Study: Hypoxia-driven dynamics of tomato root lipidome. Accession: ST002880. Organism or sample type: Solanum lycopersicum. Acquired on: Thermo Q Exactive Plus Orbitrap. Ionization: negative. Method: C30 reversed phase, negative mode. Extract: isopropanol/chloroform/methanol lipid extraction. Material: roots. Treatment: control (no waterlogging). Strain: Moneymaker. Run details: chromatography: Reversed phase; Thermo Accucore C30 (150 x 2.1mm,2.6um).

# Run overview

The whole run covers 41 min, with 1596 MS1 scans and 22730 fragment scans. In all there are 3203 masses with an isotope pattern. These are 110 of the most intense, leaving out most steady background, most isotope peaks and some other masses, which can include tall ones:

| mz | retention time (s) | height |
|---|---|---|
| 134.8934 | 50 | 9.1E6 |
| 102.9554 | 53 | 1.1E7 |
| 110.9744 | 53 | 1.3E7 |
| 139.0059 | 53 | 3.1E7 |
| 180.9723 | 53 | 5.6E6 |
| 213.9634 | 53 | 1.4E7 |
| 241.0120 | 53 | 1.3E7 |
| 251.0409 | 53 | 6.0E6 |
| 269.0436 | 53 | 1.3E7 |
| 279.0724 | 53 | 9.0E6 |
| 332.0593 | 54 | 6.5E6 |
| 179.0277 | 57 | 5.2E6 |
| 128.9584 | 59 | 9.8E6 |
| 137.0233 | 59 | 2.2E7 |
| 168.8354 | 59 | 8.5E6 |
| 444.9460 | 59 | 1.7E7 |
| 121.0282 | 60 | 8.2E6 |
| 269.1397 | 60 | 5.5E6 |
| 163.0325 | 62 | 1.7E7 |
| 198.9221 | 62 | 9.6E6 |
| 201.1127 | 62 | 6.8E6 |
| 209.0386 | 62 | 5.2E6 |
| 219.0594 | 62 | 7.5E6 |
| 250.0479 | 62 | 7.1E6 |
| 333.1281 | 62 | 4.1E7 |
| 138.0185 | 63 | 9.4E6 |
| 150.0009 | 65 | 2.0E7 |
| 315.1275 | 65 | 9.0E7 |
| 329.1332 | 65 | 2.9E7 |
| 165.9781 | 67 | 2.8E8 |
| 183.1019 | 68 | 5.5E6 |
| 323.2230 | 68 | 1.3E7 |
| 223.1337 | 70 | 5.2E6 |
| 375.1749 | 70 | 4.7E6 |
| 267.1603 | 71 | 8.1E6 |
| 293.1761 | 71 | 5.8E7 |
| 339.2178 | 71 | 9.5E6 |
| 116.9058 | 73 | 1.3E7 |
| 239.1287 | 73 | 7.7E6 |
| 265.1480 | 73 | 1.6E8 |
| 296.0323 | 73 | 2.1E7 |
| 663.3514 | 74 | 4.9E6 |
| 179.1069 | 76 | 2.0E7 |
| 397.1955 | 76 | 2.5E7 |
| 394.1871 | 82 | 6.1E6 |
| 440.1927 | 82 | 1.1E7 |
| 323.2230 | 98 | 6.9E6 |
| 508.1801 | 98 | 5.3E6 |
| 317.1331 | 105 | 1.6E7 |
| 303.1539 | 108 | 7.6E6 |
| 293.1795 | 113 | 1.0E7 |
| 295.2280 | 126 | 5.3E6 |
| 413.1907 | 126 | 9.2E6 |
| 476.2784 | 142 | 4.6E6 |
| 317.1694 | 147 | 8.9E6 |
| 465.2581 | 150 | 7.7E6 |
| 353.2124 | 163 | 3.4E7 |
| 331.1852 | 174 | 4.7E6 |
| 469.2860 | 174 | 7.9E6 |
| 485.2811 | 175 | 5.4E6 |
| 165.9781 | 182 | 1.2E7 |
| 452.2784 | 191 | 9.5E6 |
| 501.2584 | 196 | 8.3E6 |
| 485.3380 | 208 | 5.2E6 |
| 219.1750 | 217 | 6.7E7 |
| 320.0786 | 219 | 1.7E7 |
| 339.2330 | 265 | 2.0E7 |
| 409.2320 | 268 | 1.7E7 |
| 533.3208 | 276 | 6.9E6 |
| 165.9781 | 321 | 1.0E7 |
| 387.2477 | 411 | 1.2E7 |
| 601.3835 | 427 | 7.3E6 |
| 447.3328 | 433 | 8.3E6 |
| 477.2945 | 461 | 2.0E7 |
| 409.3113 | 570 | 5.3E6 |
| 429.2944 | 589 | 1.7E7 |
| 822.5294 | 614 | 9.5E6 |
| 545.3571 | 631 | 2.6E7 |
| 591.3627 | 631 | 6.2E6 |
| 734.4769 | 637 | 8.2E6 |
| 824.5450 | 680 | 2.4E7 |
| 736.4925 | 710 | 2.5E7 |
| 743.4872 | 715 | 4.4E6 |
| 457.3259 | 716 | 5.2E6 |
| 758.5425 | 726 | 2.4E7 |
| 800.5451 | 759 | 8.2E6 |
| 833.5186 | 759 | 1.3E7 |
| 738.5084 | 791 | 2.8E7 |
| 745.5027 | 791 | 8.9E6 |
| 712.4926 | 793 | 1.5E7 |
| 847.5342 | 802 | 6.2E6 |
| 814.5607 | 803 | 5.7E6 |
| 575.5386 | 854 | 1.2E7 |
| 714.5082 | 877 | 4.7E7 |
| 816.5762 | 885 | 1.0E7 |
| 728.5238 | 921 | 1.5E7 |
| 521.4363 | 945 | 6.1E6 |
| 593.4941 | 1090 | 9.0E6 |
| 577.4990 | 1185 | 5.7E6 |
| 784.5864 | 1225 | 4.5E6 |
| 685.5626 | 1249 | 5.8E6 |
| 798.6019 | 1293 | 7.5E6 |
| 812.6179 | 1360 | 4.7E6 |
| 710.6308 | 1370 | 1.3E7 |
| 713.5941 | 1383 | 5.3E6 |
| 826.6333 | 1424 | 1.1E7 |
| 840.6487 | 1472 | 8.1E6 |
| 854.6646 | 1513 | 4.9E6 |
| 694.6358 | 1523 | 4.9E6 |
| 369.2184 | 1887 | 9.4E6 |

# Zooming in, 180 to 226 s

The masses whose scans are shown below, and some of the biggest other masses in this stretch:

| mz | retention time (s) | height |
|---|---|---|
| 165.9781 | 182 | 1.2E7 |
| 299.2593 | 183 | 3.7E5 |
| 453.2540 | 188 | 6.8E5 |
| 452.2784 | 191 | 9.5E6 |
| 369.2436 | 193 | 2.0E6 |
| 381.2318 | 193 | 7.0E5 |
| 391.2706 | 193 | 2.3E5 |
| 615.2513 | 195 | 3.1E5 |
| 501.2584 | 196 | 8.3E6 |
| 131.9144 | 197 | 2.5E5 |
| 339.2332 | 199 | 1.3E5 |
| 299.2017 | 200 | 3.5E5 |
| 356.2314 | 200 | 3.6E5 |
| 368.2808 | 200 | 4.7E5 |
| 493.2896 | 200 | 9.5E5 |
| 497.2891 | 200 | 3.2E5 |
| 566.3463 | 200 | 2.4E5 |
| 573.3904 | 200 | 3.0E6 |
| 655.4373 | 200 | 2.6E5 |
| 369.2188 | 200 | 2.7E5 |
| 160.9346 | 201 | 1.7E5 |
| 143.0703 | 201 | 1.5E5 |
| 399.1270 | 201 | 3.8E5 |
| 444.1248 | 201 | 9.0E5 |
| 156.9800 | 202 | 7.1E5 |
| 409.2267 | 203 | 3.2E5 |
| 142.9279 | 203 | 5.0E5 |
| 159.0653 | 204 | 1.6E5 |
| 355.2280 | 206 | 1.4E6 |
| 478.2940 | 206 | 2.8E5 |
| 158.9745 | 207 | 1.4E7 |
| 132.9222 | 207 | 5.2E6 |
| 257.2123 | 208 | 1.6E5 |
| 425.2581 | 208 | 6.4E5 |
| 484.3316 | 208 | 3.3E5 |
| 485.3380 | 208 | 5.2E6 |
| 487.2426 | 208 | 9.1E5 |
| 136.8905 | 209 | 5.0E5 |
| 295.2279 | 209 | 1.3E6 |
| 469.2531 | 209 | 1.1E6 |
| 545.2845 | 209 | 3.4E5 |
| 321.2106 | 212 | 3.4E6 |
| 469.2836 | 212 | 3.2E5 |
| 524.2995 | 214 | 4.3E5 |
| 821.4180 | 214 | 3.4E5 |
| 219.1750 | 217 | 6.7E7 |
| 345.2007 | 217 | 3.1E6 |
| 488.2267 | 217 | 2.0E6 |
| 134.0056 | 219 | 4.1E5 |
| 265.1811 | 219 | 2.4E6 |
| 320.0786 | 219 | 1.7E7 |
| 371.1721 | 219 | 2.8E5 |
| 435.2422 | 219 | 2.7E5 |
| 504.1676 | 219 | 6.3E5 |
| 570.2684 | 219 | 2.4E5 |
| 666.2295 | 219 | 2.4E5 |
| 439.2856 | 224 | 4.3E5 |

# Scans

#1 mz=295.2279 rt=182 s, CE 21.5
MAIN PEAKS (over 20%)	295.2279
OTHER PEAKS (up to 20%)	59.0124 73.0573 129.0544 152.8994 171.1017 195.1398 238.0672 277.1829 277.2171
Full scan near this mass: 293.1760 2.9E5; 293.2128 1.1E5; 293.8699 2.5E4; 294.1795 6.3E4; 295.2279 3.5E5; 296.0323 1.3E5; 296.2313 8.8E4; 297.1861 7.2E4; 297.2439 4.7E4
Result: The ion is C18H31O3-. Class: Fatty Acyls.
Peak assignments: 171.1017: C9H15O3-; 195.1398: C12H19O2-; 277.2171: C18H29O2- loss of H2O; 295.2279: C18H31O3- precursor

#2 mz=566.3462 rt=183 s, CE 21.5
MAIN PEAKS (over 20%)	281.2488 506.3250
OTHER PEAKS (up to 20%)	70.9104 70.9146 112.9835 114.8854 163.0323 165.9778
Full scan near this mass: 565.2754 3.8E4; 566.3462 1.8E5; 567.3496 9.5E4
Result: Lipid: LPC 18:1 (C26H52NO7P, [M+HCOO]-).
Peak assignments: 281.2488: C18H33O2-; 506.3250: C25H49NO7P- loss of C2H4O2

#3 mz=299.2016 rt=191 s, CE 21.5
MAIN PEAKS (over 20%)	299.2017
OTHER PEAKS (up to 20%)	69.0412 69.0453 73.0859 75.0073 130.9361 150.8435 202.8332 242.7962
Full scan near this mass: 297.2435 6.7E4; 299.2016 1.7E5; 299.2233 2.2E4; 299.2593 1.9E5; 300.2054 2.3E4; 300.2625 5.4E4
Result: Tentative composition C20H27O2-. Another ion of the same compound would help confirm this. The spectrum may be mixed.

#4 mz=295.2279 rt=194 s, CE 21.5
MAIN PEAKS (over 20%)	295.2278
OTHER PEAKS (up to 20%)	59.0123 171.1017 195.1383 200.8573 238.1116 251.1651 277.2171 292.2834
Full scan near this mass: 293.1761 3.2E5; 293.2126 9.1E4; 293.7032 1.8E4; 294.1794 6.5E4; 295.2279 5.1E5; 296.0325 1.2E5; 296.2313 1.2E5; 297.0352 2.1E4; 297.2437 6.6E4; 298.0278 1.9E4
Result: The ion is C18H31O3-. Class: Fatty Acyls.
Peak assignments: 171.1017: C9H15O3-; 195.1383: C12H19O2-; 251.1651: C15H23O3- loss of C3H8; 277.2171: C18H29O2- loss of H2O; 295.2278: C18H31O3- precursor

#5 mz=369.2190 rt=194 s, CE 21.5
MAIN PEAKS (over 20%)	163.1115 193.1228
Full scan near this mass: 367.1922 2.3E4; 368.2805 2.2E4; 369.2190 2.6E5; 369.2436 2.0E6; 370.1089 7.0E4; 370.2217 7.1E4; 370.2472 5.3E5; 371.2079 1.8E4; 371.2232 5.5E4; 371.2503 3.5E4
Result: Tentative composition C22H29N2O3-. This scan alone may not settle the call. The spectrum may be mixed.

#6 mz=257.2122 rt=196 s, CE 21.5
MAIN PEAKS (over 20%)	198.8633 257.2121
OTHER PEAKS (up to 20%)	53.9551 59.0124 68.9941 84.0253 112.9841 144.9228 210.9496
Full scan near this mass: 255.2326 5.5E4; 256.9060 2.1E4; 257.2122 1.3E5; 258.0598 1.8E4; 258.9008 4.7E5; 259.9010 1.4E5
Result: Reads as inorganic or metal-containing ion.

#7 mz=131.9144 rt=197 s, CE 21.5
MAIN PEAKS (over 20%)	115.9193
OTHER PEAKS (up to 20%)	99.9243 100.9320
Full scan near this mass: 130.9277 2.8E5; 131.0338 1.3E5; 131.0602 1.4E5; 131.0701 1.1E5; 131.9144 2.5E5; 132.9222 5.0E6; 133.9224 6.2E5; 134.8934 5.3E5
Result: Reads as inorganic or metal-containing ion. This scan alone may not settle the call.

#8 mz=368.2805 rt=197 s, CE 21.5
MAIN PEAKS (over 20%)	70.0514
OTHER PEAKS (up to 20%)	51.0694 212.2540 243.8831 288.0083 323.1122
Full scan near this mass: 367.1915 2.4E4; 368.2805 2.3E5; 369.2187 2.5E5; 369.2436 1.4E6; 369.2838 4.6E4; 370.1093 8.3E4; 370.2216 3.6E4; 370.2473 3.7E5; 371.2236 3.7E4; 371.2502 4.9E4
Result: Tentative composition C21H38NO4-. This scan alone may not settle the call.

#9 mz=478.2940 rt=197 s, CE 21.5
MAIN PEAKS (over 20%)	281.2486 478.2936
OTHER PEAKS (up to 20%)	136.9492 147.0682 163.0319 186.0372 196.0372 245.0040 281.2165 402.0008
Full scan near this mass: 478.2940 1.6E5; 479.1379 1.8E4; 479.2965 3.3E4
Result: lysophosphatidylethanolamine; LPE 18:1; C23H46NO7P; [M-H]-.
Peak assignments: 196.0372: C5H11NO5P-; 281.2486: C18H33O2-; 478.2936: C23H45NO7P- precursor

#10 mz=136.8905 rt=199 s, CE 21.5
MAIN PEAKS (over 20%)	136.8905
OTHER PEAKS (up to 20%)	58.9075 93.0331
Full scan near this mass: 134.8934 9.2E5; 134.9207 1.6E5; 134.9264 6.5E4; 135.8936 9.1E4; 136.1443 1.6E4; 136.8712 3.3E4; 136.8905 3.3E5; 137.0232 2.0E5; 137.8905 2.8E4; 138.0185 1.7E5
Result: Reads as inorganic or metal-containing ion. This scan alone may not settle the call.

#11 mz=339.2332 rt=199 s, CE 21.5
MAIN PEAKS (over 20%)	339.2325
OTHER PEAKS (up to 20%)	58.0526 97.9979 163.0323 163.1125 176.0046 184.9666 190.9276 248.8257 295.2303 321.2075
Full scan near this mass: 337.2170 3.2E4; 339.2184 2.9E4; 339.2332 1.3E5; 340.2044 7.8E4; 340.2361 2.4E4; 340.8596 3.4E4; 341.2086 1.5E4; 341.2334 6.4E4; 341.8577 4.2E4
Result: The ion is C23H31O2-. This scan alone may not settle the call.

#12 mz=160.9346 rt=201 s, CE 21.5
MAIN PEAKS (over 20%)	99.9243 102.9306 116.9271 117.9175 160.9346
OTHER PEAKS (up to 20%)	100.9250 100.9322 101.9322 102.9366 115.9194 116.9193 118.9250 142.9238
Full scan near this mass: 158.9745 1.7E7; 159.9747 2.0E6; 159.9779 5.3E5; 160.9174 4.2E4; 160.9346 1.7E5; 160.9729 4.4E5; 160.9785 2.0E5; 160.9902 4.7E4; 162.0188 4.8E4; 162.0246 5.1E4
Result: Reads as inorganic or metal-containing ion. The spectrum may be mixed.

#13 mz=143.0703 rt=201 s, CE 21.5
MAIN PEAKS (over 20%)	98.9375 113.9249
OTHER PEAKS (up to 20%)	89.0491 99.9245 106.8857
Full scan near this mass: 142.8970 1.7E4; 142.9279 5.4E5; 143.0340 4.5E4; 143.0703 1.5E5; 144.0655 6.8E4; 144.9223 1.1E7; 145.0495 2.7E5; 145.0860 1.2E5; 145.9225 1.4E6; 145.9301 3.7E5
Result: Reads as inorganic or metal-containing ion. The spectrum may be mixed.

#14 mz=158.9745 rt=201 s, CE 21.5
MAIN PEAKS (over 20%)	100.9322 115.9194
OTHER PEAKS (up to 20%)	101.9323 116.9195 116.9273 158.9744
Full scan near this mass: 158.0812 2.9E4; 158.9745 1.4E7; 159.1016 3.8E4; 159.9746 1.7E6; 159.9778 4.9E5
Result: Reads as inorganic or metal-containing ion.

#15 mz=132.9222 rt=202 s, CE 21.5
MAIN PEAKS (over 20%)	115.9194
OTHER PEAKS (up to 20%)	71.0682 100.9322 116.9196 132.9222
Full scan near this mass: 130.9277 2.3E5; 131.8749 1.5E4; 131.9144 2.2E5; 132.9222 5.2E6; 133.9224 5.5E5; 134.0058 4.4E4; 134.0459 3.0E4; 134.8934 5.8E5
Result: Reads as inorganic or metal-containing ion. This scan alone may not settle the call.

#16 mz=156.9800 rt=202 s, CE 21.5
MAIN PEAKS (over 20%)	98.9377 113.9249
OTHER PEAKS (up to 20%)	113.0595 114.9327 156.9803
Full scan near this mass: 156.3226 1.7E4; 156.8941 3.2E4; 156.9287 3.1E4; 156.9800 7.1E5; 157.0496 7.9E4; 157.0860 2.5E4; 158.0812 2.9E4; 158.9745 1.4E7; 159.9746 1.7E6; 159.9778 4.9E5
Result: Reads as inorganic or metal-containing ion.

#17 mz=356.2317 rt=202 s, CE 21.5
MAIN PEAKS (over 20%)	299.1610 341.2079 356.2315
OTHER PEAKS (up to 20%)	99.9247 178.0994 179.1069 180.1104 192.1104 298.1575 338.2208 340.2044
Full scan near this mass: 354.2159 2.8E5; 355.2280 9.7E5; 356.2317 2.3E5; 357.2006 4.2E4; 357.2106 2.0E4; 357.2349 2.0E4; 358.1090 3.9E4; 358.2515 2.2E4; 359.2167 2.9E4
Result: Tentative composition C23H31O3-. What was isolated is the M+1 isotope of that ion.

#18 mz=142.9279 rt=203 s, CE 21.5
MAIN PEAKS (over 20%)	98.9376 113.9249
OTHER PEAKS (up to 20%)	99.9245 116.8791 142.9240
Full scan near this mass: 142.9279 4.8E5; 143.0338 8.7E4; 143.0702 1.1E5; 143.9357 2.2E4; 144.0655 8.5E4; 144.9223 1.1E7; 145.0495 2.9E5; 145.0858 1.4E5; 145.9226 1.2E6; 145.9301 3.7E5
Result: Reads as inorganic or metal-containing ion.

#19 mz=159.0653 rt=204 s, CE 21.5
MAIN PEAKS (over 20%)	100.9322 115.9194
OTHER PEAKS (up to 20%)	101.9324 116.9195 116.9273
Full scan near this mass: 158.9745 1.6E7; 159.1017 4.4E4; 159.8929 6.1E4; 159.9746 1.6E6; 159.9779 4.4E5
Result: Reads as inorganic or metal-containing ion. The spectrum may be mixed.

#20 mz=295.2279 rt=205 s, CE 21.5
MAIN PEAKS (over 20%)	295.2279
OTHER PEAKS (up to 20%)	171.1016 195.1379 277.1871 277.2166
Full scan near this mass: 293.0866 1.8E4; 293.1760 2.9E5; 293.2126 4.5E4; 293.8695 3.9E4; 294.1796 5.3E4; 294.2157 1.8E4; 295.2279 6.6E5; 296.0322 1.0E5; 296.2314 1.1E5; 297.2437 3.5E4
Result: The ion is C18H31O3-. Class: Fatty Acyls. This scan alone may not settle the call.
Peak assignments: 277.2166: C18H29O2- loss of H2O; 295.2279: C18H31O3- precursor

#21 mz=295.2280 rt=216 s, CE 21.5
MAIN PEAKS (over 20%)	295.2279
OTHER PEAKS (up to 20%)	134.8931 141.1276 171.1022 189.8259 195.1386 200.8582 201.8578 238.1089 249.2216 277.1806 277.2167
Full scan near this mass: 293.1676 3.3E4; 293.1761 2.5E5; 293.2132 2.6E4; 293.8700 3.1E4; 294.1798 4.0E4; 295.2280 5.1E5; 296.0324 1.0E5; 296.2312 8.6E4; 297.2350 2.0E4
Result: The ion is C18H31O3-. Class: Fatty Acyls.
Peak assignments: 141.1276: C9H17O-; 171.1022: C9H15O3-; 195.1386: C12H19O2-; 249.2216: C17H29O- loss of CH2O2; 277.2167: C18H29O2- loss of H2O; 295.2279: C18H31O3- precursor

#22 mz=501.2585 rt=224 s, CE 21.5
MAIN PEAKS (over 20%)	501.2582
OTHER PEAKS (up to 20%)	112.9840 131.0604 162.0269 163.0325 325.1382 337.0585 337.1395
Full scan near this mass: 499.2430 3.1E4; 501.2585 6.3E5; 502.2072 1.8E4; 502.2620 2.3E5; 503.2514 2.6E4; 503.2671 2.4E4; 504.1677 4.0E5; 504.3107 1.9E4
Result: Tentative composition C31H37N2O2S-.

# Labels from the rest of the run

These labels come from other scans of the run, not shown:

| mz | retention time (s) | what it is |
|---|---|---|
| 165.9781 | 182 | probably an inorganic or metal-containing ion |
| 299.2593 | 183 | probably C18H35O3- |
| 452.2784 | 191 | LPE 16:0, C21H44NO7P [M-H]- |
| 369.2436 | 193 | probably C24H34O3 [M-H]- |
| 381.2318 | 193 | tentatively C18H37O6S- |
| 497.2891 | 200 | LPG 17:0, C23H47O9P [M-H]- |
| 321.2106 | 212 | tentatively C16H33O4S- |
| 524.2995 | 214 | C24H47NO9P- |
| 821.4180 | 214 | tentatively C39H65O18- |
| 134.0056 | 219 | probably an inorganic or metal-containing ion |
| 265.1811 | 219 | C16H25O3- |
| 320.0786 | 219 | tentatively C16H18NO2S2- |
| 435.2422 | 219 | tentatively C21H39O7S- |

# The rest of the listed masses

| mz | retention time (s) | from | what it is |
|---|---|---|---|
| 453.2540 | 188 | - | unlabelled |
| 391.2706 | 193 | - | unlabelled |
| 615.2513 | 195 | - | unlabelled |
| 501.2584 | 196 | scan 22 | tentatively C31H37N2O2S- |
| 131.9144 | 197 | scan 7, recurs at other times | probably an inorganic or metal-containing ion (perhaps background, or a peak's tail) |
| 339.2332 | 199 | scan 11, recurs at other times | probably C23H31O2- (perhaps background, or a peak's tail) |
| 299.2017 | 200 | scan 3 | tentatively C20H27O2- (the spectrum may be mixed) |
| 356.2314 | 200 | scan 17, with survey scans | probably an isotope peak of 355.2280 |
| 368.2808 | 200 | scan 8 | tentatively C21H38NO4- |
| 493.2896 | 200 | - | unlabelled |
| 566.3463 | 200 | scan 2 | LPC 18:1, C26H52NO7P [M+HCOO]- |
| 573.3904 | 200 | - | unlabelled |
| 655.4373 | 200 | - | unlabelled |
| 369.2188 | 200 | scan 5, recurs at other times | tentatively C22H29N2O3- (the spectrum may be mixed) (perhaps background, or a peak's tail) |
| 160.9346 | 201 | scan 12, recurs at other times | probably an inorganic or metal-containing ion (perhaps background, or a peak's tail) |
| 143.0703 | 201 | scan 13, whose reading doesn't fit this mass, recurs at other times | unlabelled (perhaps background, or a peak's tail) |
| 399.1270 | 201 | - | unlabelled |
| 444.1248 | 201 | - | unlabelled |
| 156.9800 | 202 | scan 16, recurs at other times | probably an inorganic or metal-containing ion (perhaps background, or a peak's tail) |
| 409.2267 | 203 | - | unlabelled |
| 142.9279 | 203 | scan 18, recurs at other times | probably an inorganic or metal-containing ion (perhaps background, or a peak's tail) |
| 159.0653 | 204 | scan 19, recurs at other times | probably an inorganic or metal-containing ion (perhaps background, or a peak's tail) |
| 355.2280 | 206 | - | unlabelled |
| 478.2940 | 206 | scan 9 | LPE 18:1, C23H46NO7P [M-H]- |
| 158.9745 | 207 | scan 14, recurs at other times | probably an inorganic or metal-containing ion (perhaps background, or a peak's tail) |
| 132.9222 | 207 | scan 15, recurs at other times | probably an inorganic or metal-containing ion (perhaps background, or a peak's tail) |
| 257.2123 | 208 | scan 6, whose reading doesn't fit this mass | unlabelled |
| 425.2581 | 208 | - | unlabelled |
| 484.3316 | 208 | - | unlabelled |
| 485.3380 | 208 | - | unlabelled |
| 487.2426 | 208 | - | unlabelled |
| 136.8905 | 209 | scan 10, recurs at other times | probably an inorganic or metal-containing ion (perhaps background, or a peak's tail) |
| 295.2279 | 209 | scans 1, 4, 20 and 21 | C18H31O3- |
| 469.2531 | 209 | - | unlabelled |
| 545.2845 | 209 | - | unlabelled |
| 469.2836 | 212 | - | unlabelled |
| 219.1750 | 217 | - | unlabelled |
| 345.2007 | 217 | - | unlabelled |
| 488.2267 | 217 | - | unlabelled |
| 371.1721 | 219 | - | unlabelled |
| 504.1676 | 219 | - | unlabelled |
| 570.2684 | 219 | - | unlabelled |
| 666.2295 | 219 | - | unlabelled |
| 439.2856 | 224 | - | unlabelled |